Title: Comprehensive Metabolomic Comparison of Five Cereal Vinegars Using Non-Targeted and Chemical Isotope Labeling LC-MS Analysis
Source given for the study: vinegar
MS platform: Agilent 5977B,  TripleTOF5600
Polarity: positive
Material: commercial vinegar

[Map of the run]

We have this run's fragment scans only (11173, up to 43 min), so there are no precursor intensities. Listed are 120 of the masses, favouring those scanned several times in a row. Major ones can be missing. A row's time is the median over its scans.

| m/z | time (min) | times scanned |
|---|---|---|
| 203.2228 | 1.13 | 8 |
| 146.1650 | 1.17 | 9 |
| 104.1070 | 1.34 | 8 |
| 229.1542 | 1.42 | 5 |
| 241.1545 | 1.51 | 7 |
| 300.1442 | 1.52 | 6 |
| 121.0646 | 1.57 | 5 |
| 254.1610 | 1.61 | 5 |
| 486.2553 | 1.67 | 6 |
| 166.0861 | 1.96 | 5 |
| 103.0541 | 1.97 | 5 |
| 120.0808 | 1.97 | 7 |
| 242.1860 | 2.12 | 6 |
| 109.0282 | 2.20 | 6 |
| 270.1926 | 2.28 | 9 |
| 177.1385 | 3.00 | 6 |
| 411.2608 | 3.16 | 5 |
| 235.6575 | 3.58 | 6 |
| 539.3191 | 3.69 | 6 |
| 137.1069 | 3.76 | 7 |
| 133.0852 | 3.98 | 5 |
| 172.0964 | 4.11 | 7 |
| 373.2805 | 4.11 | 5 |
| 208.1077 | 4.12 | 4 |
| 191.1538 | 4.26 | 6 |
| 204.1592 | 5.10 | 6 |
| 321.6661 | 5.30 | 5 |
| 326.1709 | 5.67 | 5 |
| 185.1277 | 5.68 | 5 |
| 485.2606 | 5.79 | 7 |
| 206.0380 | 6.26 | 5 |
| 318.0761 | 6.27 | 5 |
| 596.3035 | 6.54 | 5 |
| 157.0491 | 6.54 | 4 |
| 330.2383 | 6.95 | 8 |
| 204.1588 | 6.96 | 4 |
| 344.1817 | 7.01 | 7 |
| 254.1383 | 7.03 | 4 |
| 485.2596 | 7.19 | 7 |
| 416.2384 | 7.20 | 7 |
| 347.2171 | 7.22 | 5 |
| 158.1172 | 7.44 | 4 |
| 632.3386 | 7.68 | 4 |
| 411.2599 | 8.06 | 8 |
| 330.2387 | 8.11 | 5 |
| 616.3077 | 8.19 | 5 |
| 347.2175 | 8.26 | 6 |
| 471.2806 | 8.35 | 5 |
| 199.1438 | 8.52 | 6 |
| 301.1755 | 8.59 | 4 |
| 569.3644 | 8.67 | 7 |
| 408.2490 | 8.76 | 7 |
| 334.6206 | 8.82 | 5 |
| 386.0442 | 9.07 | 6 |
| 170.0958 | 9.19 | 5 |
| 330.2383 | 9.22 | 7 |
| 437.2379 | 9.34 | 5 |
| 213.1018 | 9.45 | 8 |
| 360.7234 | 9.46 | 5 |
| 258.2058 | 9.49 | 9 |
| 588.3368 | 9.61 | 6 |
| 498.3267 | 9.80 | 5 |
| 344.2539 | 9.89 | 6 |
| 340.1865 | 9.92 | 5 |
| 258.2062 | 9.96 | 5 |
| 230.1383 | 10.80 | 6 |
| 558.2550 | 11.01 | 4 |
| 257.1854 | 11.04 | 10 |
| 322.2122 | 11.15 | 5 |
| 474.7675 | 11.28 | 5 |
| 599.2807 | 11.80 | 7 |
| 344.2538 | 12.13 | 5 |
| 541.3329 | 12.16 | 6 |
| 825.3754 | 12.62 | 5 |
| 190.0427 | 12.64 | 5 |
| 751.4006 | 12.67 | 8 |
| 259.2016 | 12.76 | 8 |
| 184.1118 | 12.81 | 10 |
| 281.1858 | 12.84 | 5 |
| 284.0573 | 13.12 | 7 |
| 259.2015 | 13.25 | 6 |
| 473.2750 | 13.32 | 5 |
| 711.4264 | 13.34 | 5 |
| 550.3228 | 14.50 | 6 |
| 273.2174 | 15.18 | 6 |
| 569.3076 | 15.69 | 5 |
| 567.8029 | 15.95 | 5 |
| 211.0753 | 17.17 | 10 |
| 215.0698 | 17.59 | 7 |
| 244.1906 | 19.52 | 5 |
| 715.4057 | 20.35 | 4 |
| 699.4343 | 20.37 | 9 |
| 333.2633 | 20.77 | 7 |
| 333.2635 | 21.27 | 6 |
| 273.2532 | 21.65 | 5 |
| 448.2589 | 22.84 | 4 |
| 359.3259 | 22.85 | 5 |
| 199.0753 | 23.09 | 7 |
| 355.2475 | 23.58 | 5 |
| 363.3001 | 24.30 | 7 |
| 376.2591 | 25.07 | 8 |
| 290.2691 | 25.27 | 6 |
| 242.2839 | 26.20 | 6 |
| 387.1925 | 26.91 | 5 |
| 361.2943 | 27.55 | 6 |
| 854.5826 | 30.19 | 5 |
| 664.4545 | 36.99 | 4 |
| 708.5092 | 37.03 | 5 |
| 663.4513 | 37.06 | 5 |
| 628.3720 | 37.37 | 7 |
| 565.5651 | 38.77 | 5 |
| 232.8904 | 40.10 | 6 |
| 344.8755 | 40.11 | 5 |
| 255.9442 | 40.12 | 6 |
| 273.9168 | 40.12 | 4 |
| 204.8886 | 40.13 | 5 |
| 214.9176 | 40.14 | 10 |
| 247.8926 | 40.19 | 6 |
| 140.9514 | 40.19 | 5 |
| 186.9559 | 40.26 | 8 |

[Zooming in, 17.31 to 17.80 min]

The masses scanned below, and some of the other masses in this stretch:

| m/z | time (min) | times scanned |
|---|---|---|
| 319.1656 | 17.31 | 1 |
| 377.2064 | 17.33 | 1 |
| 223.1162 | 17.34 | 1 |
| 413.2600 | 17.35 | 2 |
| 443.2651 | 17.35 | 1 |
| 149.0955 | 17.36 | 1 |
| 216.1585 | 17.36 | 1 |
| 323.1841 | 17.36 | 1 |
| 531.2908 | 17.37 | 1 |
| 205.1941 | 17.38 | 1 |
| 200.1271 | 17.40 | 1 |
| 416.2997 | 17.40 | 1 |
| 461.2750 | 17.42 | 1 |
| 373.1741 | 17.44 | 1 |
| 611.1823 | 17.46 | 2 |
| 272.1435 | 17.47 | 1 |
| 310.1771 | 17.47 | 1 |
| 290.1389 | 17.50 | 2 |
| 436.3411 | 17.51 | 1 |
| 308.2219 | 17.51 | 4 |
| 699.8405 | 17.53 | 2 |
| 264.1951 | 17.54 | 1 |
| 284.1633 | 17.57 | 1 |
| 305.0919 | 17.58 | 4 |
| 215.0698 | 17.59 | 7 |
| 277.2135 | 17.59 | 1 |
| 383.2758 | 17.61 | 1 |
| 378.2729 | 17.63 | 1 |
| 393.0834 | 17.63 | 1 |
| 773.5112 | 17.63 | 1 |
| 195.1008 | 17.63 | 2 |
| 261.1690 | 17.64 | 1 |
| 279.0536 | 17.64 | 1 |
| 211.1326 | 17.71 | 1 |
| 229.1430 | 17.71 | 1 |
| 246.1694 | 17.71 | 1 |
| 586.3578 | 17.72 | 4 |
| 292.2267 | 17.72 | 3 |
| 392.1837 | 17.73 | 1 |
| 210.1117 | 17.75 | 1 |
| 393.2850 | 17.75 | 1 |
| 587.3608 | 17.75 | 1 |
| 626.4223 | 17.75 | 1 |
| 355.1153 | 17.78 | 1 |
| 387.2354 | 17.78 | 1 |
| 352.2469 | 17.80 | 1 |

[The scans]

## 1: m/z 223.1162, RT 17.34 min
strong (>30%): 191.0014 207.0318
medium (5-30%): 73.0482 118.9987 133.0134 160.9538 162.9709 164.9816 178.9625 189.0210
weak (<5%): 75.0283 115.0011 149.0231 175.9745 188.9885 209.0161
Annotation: Reads as siloxane background ion.

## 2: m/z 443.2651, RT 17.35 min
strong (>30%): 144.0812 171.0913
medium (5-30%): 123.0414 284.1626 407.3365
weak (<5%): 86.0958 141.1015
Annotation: By mass alone: 144.0812 C10H10N+. Formula candidates: C24H35N4O4+, score 0.09. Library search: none.

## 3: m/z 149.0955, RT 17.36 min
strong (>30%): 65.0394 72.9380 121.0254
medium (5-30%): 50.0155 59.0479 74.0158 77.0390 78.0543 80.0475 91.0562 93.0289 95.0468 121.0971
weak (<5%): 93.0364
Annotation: Ion formula probably C10H13O+. This spectrum alone may not be enough to confirm it.

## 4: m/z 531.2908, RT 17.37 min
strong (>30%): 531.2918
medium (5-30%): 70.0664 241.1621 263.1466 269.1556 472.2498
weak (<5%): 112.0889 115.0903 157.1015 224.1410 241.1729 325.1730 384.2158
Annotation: By mass alone: 157.1015 C12H13+, 70.0664 C4H8N+. No confident formula. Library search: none.

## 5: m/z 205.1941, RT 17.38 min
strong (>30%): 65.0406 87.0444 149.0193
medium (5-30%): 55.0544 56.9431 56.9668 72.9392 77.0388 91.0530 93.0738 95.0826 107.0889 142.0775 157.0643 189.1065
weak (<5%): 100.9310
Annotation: Ion formula probably C15H25+. This spectrum alone may not be enough to confirm it. Much of the strong signal is not assigned to this ion.

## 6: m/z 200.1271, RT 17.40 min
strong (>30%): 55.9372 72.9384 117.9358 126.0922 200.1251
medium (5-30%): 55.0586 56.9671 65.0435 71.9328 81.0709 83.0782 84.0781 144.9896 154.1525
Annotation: By mass alone: 126.0922 C7H12NO+. No confident formula. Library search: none.

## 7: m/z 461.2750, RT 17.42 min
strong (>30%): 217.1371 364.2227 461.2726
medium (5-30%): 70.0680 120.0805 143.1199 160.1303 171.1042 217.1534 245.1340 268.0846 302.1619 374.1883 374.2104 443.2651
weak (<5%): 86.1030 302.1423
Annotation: Ion formula probably C24H37N4O5+.
Chance of each structure for C24H36N4O5 [M+H]+: CC(C)C(NC(=O)OC(C)(C)C)C(=O)N1CCCC1C(=O)NC(Cc1ccccc1)C(N)=O 37%; not listed 63%
Fragment ions: 461.2726 precursor; 443.2651 C24H35N4O4+ (loss of H2O); 364.2227 C19H30N3O4+ (loss of C5H7NO); 302.1619 C17H22N2O3+•; 245.1340 C19H17+; 217.1534 C10H21N2O3+; 171.1042 C12H13N+•; 120.0805 C8H10N+

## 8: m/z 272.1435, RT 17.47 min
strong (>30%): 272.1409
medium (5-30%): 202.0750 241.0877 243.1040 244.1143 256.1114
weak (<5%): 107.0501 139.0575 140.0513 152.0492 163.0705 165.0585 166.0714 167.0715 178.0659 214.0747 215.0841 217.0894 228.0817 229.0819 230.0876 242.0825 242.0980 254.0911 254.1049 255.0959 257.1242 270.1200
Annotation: Neutral losses: C2H4 to 244.1143. Formula candidates: C20H18N+, score 0.85. If right, neutral C20H17N, [M+H]+. Under C20H18N+: assigned product ions: 256.1114 C19H14N+, 242.0980 C18H12N+, 228.0817 C17H10N+, 178.0659 C13H8N+, 152.0492 C11H6N+. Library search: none.

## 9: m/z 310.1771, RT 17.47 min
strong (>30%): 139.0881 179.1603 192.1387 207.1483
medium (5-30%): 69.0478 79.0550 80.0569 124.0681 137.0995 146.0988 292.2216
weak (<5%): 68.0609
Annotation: By mass alone: 79.0550 C6H7+. Formula candidates: C13H29NO5P+, score 0.28. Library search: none.

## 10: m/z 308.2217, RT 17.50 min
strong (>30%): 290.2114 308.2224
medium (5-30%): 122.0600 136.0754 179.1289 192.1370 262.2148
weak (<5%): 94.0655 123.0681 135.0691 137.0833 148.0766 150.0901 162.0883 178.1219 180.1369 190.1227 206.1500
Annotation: Ion C18H30NO3+, likely [M+H]+ of C18H29NO3; structure open. Likely class: Pyridines and derivatives.
Fragment ions: 308.2224 precursor; 290.2114 C18H28NO2+ (loss of H2O); 136.0754 C8H10NO+; 122.0600 C7H8NO+; 94.0655 C6H8N+

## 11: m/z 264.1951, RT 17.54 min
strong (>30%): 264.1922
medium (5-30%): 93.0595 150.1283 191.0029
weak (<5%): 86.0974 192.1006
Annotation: By mass alone: 150.1283 C10H16N+, 86.0974 C5H12N+. No confident formula. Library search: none.

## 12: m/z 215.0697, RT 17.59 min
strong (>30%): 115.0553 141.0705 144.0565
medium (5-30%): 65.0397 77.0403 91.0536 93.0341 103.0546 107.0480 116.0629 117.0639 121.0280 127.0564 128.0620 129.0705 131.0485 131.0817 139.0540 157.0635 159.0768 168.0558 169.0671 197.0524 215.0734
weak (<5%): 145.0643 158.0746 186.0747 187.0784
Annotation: Composition C13H11O3+; not identified further.
Fragment ions: 145.0643 C10H9O+ (loss of C3H2O2); 144.0565 C10H8O+•; 141.0705 C11H9+ (loss of C2H2O3); 139.0540 C11H7+ (loss of C2H4O3); 131.0485 C9H7O+ (loss of C4H4O2); 129.0705 C10H9+ (loss of C3H2O3); 128.0620 C10H8+•; 121.0280 C7H5O2+ (loss of C6H6O); 116.0629 C9H8+•; 115.0553 C9H7+; 103.0546 C8H7+; 93.0341 C6H5O+; 91.0536 C7H7+; 65.0397 C5H5+

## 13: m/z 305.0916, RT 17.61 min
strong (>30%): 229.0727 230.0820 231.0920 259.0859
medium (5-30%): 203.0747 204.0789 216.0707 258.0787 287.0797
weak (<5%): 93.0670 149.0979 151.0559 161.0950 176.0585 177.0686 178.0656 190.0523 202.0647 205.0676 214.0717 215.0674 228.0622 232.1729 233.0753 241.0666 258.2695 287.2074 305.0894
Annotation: Ion C18H13N2O3+, likely [M+H]+ of C18H12N2O3; structure open.
Fragment ions: 305.0894 precursor; 287.0797 C18H11N2O2+ (loss of H2O); 259.0859 C17H11N2O+ (loss of CH2O2); 258.0787 C17H10N2O+•; 231.0920 C16H11N2+ (loss of C2H2O3)

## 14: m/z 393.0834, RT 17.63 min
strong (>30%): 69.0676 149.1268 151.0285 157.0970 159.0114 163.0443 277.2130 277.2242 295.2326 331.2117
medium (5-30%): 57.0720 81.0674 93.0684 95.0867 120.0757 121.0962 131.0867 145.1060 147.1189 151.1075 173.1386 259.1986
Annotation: By mass alone: 151.1075 C5H15N2O3+, 131.0867 C10H11+, 121.0962 C4H13N2O2+, 95.0867 C7H11+. No confident formula. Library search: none.

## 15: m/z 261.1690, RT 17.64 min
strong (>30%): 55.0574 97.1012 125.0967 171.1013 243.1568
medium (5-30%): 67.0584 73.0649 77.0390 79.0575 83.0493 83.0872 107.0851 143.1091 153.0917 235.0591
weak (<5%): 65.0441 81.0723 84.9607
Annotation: Ion C13H25O5+, likely [M+H]+ of C13H24O5; structure open. Likely class: Hydroxy acids and derivatives.
Chance of each structure for C13H24O5 [M+H]+: 9-(4-hydroxybutoxy)-9-oxononanoic acid, O=C(O)CCCCCCCC(=O)OCCCCO 34%; 9-(3-hydroxybutoxy)-9-oxononanoic acid, CC(O)CCOC(=O)CCCCCCCC(=O)O 8%; not listed 58%
Fragment ions: 171.1013 C9H15O3+ (loss of C4H10O2); 125.0967 C8H13O+; 107.0851 C8H11+; 97.1012 C7H13+; 83.0493 C5H7O+; 77.0390 C6H5+; 73.0649 C4H9O+

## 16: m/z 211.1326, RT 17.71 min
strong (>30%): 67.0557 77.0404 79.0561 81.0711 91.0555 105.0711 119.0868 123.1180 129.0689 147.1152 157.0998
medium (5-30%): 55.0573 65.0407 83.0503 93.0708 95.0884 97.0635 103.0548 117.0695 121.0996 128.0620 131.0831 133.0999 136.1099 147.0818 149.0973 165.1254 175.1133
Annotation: Composition C12H19O3+; not identified further.
Fragment ions: 175.1133 C12H15O+ (loss of 2 H2O); 149.0973 C10H13O+ (loss of C2H6O2); 147.0818 C10H11O+; 129.0689 C10H9+; 128.0620 C10H8+•; 123.1180 C9H15+ (loss of C3H4O3); 119.0868 C9H11+ (loss of C3H8O3); 117.0695 C9H9+; 105.0711 C8H9+; 103.0548 C8H7+; 93.0708 C7H9+; 91.0555 C7H7+; 83.0503 C5H7O+; 81.0711 C6H9+

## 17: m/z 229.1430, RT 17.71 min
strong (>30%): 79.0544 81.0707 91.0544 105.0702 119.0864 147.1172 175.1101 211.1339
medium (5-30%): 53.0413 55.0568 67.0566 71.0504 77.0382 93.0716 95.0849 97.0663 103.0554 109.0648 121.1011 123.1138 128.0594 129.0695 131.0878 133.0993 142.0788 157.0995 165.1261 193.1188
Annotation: Composition C12H21O4+; not identified further.
Fragment ions: 211.1339 C12H19O3+ (loss of H2O); 147.1172 C11H15+; 142.0788 C11H10+•; 129.0695 C10H9+; 121.1011 C9H13+; 119.0864 C9H11+; 109.0648 C7H9O+; 105.0702 C8H9+; 103.0554 C8H7+; 95.0849 C7H11+; 91.0544 C7H7+; 81.0707 C6H9+; 79.0544 C6H7+; 77.0382 C6H5+; 71.0504 C4H7O+

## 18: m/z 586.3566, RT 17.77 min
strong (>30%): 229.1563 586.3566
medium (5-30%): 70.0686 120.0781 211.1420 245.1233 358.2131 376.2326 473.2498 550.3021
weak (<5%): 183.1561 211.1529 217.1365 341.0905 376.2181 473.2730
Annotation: Ion C31H48N5O6+, likely [M+H]+ of C31H47N5O6; structure open. Likely class: Polypeptides.
Fragment ions: 586.3566 precursor; 473.2730 C25H37N4O5+; 473.2498 C25H35N3O6+•; 376.2181 C15H30N5O6+; 358.2131 C20H28N3O3+; 245.1233 C9H17N4O4+; 229.1563 C11H21N2O3+; 211.1420 C9H17N5O+•

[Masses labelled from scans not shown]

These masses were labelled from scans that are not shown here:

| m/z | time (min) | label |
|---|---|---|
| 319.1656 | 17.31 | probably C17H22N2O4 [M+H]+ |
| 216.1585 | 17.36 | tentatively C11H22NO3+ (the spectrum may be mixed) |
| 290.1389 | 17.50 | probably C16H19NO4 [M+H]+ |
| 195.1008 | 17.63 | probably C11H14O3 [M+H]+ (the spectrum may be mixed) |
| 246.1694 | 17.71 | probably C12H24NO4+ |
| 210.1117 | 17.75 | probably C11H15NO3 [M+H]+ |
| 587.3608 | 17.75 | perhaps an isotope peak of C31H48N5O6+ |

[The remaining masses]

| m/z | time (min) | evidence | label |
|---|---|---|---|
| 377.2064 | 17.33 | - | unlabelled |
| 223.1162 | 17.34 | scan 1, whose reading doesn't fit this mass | unlabelled |
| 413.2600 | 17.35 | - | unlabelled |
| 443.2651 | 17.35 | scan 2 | unlabelled |
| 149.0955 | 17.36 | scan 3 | tentatively C10H13O+ |
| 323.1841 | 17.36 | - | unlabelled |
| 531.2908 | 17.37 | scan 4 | unlabelled |
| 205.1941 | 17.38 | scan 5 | tentatively C15H25+ (the spectrum may be mixed) |
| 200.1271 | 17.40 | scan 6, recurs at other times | unlabelled (perhaps background, or a peak's tail) |
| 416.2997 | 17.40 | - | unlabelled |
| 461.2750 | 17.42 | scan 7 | tentatively C24H37N4O5+ |
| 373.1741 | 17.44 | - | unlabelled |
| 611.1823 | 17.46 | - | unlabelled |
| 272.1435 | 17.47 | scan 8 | unlabelled |
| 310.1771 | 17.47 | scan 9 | unlabelled |
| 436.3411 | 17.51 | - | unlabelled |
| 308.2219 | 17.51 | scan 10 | probably C18H29NO3 [M+H]+ |
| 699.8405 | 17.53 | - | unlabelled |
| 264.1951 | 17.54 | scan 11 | unlabelled |
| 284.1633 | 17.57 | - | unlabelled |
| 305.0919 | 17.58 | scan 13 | probably C18H12N2O3 [M+H]+ |
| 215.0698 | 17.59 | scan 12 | C13H11O3+ |
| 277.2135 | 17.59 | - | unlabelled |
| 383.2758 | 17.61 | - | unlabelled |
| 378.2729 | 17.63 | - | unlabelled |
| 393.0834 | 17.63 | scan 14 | unlabelled |
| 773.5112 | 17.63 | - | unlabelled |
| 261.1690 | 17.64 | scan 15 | probably C13H24O5 [M+H]+ |
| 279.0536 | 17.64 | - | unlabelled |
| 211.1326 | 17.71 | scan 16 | C12H19O3+ |
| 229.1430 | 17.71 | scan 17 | C12H21O4+ |
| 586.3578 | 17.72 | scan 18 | probably C31H47N5O6 [M+H]+ |
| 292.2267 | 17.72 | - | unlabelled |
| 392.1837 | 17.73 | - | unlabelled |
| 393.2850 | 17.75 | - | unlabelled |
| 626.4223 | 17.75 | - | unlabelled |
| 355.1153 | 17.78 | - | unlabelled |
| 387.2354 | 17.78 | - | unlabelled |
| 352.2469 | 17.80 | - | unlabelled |